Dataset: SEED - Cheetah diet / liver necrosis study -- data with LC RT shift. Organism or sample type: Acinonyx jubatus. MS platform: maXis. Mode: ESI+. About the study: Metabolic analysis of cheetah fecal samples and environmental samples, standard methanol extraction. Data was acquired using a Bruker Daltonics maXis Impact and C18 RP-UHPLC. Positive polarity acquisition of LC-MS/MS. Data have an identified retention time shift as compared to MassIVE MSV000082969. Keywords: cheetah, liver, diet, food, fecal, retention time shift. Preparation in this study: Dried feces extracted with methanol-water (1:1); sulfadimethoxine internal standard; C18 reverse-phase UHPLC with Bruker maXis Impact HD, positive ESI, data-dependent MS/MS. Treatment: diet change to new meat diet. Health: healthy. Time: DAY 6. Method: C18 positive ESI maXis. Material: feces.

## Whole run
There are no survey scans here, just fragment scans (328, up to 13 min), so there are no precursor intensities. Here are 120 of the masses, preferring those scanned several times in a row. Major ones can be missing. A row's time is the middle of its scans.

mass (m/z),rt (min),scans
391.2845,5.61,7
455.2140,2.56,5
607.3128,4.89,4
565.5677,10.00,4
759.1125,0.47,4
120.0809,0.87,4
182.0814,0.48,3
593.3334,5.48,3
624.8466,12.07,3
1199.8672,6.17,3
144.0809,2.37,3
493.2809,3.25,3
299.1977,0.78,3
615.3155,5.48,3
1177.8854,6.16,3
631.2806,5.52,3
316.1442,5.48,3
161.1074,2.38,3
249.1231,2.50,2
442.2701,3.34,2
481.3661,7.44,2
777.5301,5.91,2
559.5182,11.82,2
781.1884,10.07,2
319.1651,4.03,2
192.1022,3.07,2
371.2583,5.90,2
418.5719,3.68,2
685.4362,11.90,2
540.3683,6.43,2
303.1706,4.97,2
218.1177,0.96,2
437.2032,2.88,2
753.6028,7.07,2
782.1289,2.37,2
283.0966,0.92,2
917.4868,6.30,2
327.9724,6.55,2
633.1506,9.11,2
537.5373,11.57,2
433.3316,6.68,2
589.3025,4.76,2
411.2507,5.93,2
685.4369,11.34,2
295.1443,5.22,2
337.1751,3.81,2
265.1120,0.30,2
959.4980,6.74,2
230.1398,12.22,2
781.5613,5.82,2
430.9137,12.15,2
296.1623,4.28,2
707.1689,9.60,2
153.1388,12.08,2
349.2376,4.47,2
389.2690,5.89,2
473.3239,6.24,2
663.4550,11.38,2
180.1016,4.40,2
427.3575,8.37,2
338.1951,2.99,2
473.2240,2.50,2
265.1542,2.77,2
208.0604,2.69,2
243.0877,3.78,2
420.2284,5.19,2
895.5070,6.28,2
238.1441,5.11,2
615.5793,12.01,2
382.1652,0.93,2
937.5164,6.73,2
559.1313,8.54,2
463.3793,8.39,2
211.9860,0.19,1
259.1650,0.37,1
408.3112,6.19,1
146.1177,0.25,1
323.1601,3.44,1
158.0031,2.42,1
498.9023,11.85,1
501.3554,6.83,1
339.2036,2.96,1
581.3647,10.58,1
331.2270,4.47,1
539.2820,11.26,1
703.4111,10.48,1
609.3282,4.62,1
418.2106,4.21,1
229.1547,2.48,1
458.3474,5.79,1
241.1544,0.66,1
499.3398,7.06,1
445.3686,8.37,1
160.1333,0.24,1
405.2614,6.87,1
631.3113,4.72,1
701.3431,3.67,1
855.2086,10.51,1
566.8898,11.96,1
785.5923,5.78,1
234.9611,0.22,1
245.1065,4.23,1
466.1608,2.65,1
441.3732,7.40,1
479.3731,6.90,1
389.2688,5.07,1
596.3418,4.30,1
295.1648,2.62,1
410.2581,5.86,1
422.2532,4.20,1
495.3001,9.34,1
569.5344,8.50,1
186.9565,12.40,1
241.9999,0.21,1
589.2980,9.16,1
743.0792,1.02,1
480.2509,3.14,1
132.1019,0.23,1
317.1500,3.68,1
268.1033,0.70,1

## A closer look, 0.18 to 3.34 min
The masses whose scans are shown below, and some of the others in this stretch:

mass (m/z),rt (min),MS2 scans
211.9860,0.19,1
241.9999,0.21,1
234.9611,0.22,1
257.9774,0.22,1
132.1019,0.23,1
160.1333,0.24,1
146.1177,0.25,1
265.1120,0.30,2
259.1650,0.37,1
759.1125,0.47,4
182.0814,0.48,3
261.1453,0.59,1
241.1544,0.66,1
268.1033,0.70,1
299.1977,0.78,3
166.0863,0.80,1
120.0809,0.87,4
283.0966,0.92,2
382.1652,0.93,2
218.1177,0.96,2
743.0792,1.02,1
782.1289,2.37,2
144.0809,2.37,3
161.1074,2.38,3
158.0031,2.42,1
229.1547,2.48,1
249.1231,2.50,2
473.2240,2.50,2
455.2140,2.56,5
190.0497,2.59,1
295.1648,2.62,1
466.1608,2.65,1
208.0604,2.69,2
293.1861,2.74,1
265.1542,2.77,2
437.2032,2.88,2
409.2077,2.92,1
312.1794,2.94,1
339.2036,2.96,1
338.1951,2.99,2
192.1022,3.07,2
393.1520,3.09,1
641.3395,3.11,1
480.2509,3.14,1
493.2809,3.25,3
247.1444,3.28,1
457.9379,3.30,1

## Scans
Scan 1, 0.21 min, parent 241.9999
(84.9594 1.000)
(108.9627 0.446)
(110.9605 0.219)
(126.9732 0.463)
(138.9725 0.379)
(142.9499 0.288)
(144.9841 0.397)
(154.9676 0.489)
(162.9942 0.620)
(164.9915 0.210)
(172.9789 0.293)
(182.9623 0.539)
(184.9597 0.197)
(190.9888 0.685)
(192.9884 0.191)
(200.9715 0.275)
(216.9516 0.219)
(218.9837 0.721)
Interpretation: Likely inorganic or metal-containing ion.

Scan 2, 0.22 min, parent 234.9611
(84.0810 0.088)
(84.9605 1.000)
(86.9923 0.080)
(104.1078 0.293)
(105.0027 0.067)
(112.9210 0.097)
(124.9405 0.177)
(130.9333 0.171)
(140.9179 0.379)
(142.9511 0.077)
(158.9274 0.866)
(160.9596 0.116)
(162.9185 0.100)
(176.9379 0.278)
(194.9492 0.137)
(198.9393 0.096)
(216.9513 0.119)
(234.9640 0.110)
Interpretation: Likely inorganic or metal-containing ion.

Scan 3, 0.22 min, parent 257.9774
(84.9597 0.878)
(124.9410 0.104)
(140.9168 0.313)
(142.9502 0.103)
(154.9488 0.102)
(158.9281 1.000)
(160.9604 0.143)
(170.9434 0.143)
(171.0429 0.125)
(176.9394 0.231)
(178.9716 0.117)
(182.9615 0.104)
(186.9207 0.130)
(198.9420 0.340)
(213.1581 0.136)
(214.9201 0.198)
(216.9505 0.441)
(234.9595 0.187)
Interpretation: Likely inorganic or metal-containing ion.

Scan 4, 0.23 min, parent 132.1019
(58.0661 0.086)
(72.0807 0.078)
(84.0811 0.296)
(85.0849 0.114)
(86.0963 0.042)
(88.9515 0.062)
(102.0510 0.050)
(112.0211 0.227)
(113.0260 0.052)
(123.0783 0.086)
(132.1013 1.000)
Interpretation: Ion C6H14NO2+, likely [M+H]+ of C6H13NO2; structure open.

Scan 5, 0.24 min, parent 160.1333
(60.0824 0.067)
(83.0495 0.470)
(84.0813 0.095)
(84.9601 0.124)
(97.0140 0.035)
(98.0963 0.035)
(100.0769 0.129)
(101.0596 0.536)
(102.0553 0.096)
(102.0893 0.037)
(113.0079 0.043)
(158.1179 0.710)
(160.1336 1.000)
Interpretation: Composition C8H18NO2+; not identified further.
Annotated peaks: 83.0495 C5H7O+; 84.0813 C5H10N+ (loss of C3H8O2); 98.0963 C6H12N+ (loss of C2H6O2); 101.0596 C5H9O2+ (loss of C3H9N); 102.0553 C4H8NO2+ (loss of C4H10); 160.1336 precursor

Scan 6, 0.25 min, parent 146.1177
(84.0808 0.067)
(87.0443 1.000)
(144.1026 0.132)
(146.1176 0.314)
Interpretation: Tentatively Acetylcholine, CC(=O)OCC[N+](C)(C)C (C7H16NO2, [M]+).
Annotated peaks: 84.0808 C5H10N+ (loss of C2H6O2); 87.0443 C4H7O2+ (loss of C3H9N); 146.1176 precursor
Possible structures for C7H16NO2 [M]+ (probability): 0.57 Acetylcholine, CC(=O)OCC[N+](C)(C)C; 0.09 Deoxycarnitine, C[N+](C)(C)CCCC(=O)O; 0.34 none of these

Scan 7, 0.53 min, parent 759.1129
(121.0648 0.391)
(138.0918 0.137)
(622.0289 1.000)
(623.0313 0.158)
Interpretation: Fragments with one fitting formula: 138.0918 C8H12NO+, 121.0648 C8H9O+. Formula: undetermined. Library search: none.

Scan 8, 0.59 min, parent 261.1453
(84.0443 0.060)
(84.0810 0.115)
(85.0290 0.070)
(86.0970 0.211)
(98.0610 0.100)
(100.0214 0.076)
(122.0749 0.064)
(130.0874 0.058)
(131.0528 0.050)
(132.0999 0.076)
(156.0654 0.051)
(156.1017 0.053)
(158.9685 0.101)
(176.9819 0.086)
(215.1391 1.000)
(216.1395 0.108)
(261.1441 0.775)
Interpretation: Ion C11H21N2O5+, likely [M+H]+ of C11H20N2O5; structure open. Likely class: Carboxylic acids and derivatives.
Annotated peaks: 84.0443 C4H6NO+; 84.0810 C5H10N+; 85.0290 C4H5O2+; 86.0970 C5H12N+; 98.0610 C5H8NO+; 130.0874 C6H12NO2+; 156.0654 C7H10NO3+; 156.1017 C8H14NO2+; 215.1391 C10H19N2O3+ (loss of CH2O2); 261.1441 precursor

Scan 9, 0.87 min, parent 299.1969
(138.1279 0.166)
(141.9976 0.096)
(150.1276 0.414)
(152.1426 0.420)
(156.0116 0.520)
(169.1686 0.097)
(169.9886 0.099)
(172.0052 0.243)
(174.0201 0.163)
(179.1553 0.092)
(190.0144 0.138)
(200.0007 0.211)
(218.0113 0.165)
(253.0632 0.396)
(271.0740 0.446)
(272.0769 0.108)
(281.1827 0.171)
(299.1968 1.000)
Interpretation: Composition C15H27N2O4+; not identified further. A better scan would help confirm this. Some main peaks are unassigned, so the spectrum may be mixed.

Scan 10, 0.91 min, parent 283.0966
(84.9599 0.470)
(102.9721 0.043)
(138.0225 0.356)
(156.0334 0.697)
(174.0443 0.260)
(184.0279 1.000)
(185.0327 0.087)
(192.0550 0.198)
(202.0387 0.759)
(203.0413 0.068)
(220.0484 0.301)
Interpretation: Likely calcium adduct ion: CaC11H19N2O4+.

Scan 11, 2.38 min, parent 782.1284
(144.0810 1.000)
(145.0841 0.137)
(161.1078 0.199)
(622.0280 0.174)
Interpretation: Fragments with one fitting formula: 161.1078 C10H13N2+, 144.0810 C10H10N+. Formula: undetermined. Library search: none.

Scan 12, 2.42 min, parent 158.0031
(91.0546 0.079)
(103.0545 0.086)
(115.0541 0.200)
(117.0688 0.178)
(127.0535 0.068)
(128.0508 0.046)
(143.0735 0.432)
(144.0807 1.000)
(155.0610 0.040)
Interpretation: Formula: undetermined. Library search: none.

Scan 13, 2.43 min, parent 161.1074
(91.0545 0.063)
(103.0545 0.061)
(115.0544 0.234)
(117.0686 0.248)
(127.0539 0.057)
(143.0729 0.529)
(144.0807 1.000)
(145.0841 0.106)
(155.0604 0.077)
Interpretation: Likely Tryptamine, NCCc1c[nH]c2ccccc12 (C10H12N2, [M+H]+). Likely class: Indoles and derivatives.
Annotated peaks: 91.0545 C7H7+ (loss of C3H6N2); 103.0545 C8H7+ (loss of C2H6N2); 115.0544 C9H7+ (loss of CH6N2); 143.0729 C10H9N+•; 144.0807 C10H10N+ (loss of NH3)
Possible structures for C10H12N2 [M+H]+ (probability): 0.83 Tryptamine, NCCc1c[nH]c2ccccc12; 0.17 none of these

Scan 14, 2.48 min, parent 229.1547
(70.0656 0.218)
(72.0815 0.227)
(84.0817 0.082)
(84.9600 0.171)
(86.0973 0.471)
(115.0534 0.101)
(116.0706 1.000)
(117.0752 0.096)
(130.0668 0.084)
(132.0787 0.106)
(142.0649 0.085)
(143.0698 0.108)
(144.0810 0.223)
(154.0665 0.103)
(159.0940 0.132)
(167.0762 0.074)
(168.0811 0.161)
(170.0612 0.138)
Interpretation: Ion C11H21N2O3+, likely [M+H]+ of C11H20N2O3; structure open. Likely class: Carboxylic acids and derivatives.
Annotated peaks: 70.0656 C4H8N+; 72.0815 C4H10N+; 84.0817 C5H10N+; 86.0973 C5H12N+; 116.0706 C5H10NO2+; 143.0698 C7H11O3+ (loss of C4H10N2); 144.0810 C10H10N+
Possible structures for C11H20N2O3 [M+H]+ (probability): 0.16 Leucylproline, CC(C)CC(N)C(=O)N1CCCC1C(=O)O; 0.04 H-Ile-Pro-OH, CCC(C)C(N)C(=O)N1CCCC1C(=O)O; 0.80 none of these

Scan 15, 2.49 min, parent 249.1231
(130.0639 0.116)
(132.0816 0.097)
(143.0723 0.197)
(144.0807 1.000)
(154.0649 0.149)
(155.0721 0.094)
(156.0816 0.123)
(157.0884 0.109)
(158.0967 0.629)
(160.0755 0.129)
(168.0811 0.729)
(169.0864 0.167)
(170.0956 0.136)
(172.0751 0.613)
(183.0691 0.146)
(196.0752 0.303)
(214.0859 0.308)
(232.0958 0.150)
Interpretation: Ion C13H17N2O3+, likely [M+H]+ of C13H16N2O3; structure open.
Annotated peaks: 132.0816 C9H10N+; 143.0723 C10H9N+•; 144.0807 C10H10N+; 154.0649 C11H8N+; 156.0816 C11H10N+ (loss of C2H7NO3); 157.0884 C11H11N+•; 158.0967 C11H12N+ (loss of C2H5NO3); 160.0755 C10H10NO+ (loss of C3H7NO2); 168.0811 C12H10N+; 172.0751 C11H10NO+ (loss of C2H7NO2); 183.0691 C12H9NO+•; 196.0752 C13H10NO+ (loss of 2 H2O + NH3); 214.0859 C13H12NO2+ (loss of H2O + NH3)
Possible structures for C13H16N2O3 [M+H]+ (probability): 0.26 2-amino-3-[2-(2-hydroxyethyl)-1H-indol-3-yl]propanoic acid, NC(Cc1c(CCO)[nH]c2ccccc12)C(=O)O; 0.06 NC(CC12COCC1Nc1ccccc12)C(=O)O; 0.04 NC(CC12CCOC1Nc1ccccc12)C(=O)O; 0.04 NC(CC12OCCC1Nc1ccccc12)C(=O)O; 0.60 none of these

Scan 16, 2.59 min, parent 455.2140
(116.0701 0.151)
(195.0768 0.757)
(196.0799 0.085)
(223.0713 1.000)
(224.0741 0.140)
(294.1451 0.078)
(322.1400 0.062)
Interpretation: Best ion formula, uncertain: C20H31N4O8+. The call may need more than this one scan.
Annotated peaks: 116.0701 C5H10NO2+; 195.0768 C9H11N2O3+; 223.0713 C10H11N2O4+; 294.1451 C14H20N3O4+; 322.1400 C15H20N3O5+

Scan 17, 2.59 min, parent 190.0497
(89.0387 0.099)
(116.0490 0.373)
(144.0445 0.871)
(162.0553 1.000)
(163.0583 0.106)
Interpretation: Likely Kynurenic acid, O=C(O)c1cc(=O)c2ccccc2[nH]1 (C10H7NO3, [M+H]+). Likely class: Quinolines and derivatives.
Annotated peaks: 89.0387 C7H5+; 116.0490 C8H6N+ (loss of C2H2O3); 144.0445 C9H6NO+ (loss of CH2O2); 162.0553 C9H8NO2+ (loss of CO)
Possible structures for C10H7NO3 [M+H]+ (probability): 0.78 Kynurenic acid, O=C(O)c1cc(=O)c2ccccc2[nH]1; 0.05 8-hydroxy-2-quinolinecarboxylic acid, O=C(O)c1ccc2cccc(O)c2n1; 0.17 none of these

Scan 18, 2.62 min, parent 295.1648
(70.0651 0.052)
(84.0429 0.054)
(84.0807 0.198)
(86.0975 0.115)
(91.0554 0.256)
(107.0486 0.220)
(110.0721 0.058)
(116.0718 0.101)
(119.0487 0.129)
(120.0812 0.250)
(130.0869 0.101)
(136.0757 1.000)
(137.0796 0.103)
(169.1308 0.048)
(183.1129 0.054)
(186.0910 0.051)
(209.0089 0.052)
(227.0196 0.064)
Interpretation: [M+H]+ of C15H22N2O4; probably H-Tyr-Leu-OH, CC(C)CC(NC(=O)C(N)Cc1ccc(O)cc1)C(=O)O or a near isomer. Likely class: Carboxylic acids and derivatives.
Annotated peaks: 70.0651 C4H8N+; 84.0807 C5H10N+; 86.0975 C5H12N+; 107.0486 C7H7O+; 119.0487 C8H7O+; 120.0812 C8H10N+; 130.0869 C6H12NO2+; 136.0757 C8H10NO+; 183.1129 C9H15N2O2+; 186.0910 C12H12NO+

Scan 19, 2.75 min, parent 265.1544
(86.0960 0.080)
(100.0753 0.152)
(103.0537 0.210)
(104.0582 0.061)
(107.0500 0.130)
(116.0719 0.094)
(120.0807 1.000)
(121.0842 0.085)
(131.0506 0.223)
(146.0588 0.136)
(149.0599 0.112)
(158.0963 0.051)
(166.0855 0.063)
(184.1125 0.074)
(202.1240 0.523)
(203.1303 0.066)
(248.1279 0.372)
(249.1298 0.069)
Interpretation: Likely 2-(5-aminopentanoylamino)-3-phenylpropanoic acid, NCCCCC(=O)NC(Cc1ccccc1)C(=O)O (C14H20N2O3, [M+H]+). Likely class: Carboxylic acids and derivatives.
Annotated peaks: 86.0960 C5H12N+; 100.0753 C5H10NO+ from *C(=O)CCCCN; 103.0537 C8H7+; 107.0500 C7H7O+; 120.0807 C8H10N+ phenylalanine immonium; 149.0599 C9H9O2+ from *C(Cc1ccccc1)C(=O)O; 158.0963 C11H12N+; 166.0855 C9H12NO2+ from *NC(Cc1ccccc1)C(=O)O; 184.1125 C13H14N+; 248.1279 C14H18NO3+ (loss of NH3)
Possible structures for C14H20N2O3 [M+H]+ (probability): 0.73 2-(5-aminopentanoylamino)-3-phenylpropanoic acid, NCCCCC(=O)NC(Cc1ccccc1)C(=O)O; 0.27 none of these

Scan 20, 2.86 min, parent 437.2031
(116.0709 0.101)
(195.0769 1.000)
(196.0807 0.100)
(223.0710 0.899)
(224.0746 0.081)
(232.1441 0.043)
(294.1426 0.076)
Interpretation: Best ion formula, uncertain: C20H29N4O7+.
Annotated peaks: 116.0709 C5H10NO2+; 195.0769 C9H11N2O3+; 223.0710 C10H11N2O4+; 232.1441 C13H18N3O+

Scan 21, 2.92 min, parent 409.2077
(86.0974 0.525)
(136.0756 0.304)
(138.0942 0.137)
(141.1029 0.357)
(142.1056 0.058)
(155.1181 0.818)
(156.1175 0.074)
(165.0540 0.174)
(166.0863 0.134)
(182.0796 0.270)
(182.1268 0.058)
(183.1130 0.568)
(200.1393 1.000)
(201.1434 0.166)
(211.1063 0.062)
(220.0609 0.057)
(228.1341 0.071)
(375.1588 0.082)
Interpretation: Tentatively Asn-Leu-Tyr, CC(C)CC(NC(=O)C(N)CC(N)=O)C(=O)NC(Cc1ccc(O)cc1)C(=O)O or a related isomer (C19H28N4O6, [M+H]+). Likely class: Polypeptides.
Annotated peaks: 86.0974 C5H12N+; 136.0756 C8H10NO+; 141.1029 C7H13N2O+; 155.1181 C8H15N2O+; 165.0540 C9H9O3+; 166.0863 C9H12NO2+; 183.1130 C9H15N2O2+; 200.1393 C9H18N3O2+; 220.0609 C11H10NO4+; 228.1341 C10H18N3O3+
Possible structures for C19H28N4O6 [M+H]+ (probability): 0.42 Asn-Leu-Tyr, CC(C)CC(NC(=O)C(N)CC(N)=O)C(=O)NC(Cc1ccc(O)cc1)C(=O)O; 0.10 Asn-Ile-Tyr, CCC(C)C(NC(=O)C(N)CC(N)=O)C(=O)NC(Cc1ccc(O)cc1)C(=O)O; 0.48 none of these

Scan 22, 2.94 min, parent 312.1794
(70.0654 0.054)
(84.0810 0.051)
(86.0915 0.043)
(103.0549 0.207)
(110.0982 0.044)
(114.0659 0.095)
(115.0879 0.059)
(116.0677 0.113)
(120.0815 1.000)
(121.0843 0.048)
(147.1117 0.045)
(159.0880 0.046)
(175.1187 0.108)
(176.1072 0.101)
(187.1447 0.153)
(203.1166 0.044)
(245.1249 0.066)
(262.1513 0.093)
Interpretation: Fragments with one fitting formula: 120.0815 C8H10N+, 114.0659 C4H8N3O+, 103.0549 C8H7+, 84.0810 C5H10N+, 70.0654 C4H8N+. Formula: undetermined. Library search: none.

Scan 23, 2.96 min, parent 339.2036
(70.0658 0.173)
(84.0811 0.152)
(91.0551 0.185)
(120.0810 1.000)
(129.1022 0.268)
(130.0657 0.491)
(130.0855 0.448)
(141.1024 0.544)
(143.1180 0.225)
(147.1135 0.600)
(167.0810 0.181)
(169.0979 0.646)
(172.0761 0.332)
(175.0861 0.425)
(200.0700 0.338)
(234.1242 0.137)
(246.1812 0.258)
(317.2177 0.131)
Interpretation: Fragments with one fitting formula: 169.0979 C8H13N2O2+, 147.1135 C6H15N2O2+, 143.1180 C7H15N2O+, 141.1024 C7H13N2O+, 130.0657 C9H8N+, 129.1022 C6H13N2O+, 120.0810 C8H10N+, 84.0811 C5H10N+, 70.0658 C4H8N+. Formula: undetermined. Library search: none.

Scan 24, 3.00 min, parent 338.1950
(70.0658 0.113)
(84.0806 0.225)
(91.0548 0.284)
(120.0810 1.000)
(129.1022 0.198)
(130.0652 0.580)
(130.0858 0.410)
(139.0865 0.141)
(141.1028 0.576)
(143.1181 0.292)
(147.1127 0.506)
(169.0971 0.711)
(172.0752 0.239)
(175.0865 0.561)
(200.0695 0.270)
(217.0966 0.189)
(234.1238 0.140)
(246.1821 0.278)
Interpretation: Fragments with one fitting formula: 147.1127 C6H15N2O2+, 143.1181 C7H15N2O+, 141.1028 C7H13N2O+, 139.0865 C7H11N2O+, 130.0652 C9H8N+, 129.1022 C6H13N2O+, 120.0810 C8H10N+, 91.0548 C7H7+, 84.0806 C5H10N+, 70.0658 C4H8N+. Formula: undetermined. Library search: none.

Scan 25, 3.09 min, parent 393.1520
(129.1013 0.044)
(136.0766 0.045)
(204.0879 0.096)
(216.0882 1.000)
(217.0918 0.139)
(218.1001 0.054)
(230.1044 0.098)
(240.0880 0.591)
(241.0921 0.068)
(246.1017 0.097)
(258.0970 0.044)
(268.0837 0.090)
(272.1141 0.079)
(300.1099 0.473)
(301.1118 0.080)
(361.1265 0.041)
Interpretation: Tentatively COC(=O)NC(C(=O)OC)C(O)Cc1c(C)nc2n(C)c3nc[nH]c3c(=O)n12 (C16H20N6O6, [M+H]+). Likely class: Carboxylic acids and derivatives.
Annotated peaks: 136.0766 C8H10NO+; 216.0882 C10H10N5O+; 230.1044 C11H12N5O+; 240.0880 C12H10N5O+; 258.0970 C11H16NO6+; 268.0837 C13H10N5O2+; 300.1099 C14H14N5O3+ (loss of C2H7NO3); 361.1265 C15H17N6O5+ (loss of CH4O)
Possible structures for C16H20N6O6 [M+H]+ (probability): 0.65 COC(=O)NC(C(=O)OC)C(O)Cc1c(C)nc2n(C)c3nc[nH]c3c(=O)n12; 0.03 COC(=O)NC(CC(O)c1c(C)nc2n(C)c3nc[nH]c3c(=O)n12)C(=O)OC (in silico); 0.32 none of these

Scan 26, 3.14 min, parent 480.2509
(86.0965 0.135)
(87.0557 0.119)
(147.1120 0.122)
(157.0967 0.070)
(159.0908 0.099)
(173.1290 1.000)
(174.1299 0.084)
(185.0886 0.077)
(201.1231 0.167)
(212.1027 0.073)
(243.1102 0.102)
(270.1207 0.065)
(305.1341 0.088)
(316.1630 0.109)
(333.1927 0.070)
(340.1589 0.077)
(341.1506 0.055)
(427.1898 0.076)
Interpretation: Fragments with one fitting formula: 173.1290 C8H17N2O2+, 87.0557 C3H7N2O+, 86.0965 C5H12N+. Formula: undetermined. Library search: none.

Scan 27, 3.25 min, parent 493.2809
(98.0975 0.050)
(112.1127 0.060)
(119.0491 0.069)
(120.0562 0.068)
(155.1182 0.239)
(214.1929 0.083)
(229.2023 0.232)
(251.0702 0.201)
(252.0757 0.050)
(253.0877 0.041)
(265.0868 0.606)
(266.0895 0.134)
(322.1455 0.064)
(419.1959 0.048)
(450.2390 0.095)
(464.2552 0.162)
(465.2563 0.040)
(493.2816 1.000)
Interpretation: Ion C28H37N4O4+, likely [M+H]+ of C28H36N4O4; structure open.
Annotated peaks: 98.0975 C6H12N+; 112.1127 C7H14N+; 119.0491 C8H7O+; 120.0562 C6H6N3+; 155.1182 C8H15N2O+; 229.2023 C11H25N4O+; 251.0702 C16H11O3+; 265.0868 C17H13O3+; 419.1959 C25H27N2O4+ (loss of C3H10N2); 450.2390 C26H32N3O4+ (loss of C2H5N); 464.2552 C27H34N3O4+ (loss of CH3N); 493.2816 precursor
Possible structures for C28H36N4O4 [M+H]+ (probability): 0.27 O=C1C2c3cc(ccc3OC2c2ccc(O)cc2)C2CC(O)=NCCCN1CCCCNCCCN2; 0.15 O=C1CC2NCCCNCCCCN(CCCN1)C(=O)C=Cc1ccc(O)c(c1)Oc1ccc2cc1; 0.14 O=C1CC2NCCCNCCCCN(CCCN1)C(=O)C1c3c(cccc32)OC1c1ccc(O)cc1; 0.44 none of these

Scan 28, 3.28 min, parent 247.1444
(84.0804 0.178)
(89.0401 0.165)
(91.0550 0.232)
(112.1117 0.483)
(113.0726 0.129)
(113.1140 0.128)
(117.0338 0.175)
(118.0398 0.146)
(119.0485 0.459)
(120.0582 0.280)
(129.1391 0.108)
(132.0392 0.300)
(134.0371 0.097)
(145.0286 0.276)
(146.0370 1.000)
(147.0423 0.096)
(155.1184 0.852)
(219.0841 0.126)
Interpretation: Ranked ion formulas (unconfirmed): C14H19N2O2+ 0.51. Assuming C14H19N2O2+: fragments: 155.1184 C8H15N2O+, 145.0286 C9H5O2+, 119.0485 C8H7O+, 117.0338 C8H5O+, 112.1117 C7H14N+, 91.0550 C7H7+, 84.0804 C5H10N+. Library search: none.

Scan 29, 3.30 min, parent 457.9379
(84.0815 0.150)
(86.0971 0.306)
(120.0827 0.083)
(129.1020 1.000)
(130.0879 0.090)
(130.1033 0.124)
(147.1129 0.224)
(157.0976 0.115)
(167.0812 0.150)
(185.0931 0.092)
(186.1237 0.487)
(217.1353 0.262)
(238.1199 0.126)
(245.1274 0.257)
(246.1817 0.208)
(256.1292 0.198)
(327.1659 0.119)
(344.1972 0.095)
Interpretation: Fragments with one fitting formula: 157.0976 C7H13N2O2+, 147.1129 C6H15N2O2+, 129.1020 C6H13N2O+, 86.0971 C5H12N+, 84.0815 C5H10N+. Formula: undetermined. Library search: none.

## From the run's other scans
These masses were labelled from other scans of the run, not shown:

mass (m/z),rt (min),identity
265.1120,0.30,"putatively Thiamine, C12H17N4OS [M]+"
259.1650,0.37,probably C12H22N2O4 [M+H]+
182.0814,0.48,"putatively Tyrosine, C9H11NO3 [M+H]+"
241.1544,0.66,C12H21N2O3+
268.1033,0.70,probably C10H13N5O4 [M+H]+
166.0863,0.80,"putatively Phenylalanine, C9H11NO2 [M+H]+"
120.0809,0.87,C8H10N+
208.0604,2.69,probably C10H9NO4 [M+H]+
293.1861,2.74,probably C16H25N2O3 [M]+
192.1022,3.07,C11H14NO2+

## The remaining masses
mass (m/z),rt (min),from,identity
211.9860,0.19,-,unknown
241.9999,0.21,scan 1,probably an inorganic or metal-containing ion
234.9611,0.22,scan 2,probably an inorganic or metal-containing ion
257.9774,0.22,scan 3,probably an inorganic or metal-containing ion
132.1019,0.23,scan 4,probably C6H13NO2 [M+H]+
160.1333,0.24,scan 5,C8H18NO2+
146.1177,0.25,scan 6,"tentatively Acetylcholine, C7H16NO2 [M]+"
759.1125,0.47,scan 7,unknown
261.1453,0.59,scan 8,probably C11H20N2O5 [M+H]+
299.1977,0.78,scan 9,probably C15H27N2O4+ (the spectrum may be mixed)
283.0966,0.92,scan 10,probably a calcium adduct ion
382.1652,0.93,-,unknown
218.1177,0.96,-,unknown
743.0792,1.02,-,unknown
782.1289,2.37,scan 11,unknown
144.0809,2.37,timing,probably [M+H-NH3]+ of the molecule that gives 161.1074 (likely Tryptamine)
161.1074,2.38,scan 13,"likely Tryptamine, C10H12N2 [M+H]+"
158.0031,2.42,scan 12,unknown
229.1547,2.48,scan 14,probably C11H20N2O3 [M+H]+
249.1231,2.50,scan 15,probably C13H16N2O3 [M+H]+
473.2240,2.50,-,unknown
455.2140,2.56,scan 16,tentatively C20H31N4O8+
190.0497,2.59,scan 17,"likely Kynurenic acid, C10H7NO3 [M+H]+"
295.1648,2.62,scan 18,"likely H-Tyr-Leu-OH or an isomer, C15H22N2O4 [M+H]+"
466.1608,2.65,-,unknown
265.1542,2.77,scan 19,"likely 2-(5-aminopentanoylamino)-3-phenylpropanoic acid, C14H20N2O3 [M+H]+"
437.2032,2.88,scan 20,tentatively C20H29N4O7+
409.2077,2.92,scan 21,"tentatively Asn-Leu-Tyr or an isomer, C19H28N4O6 [M+H]+"
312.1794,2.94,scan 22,unknown
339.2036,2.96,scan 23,unknown
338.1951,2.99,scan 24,unknown
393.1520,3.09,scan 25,"tentatively COC(=O)NC(C(=O)OC)C(O)Cc1c(C)nc2n(C)c3nc[nH]c3c(=O)n12, C16H20N6O6 [M+H]+"
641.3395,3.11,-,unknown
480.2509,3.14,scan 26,unknown
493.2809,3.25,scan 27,probably C28H36N4O4 [M+H]+
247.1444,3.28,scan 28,unknown
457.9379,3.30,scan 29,unknown

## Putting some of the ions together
- At 2.38 min, 2 masses probably come from one molecule, likely Tryptamine (C10H12N2): 161.1074 [M+H]+ and 144.0809 [M+H-NH3]+.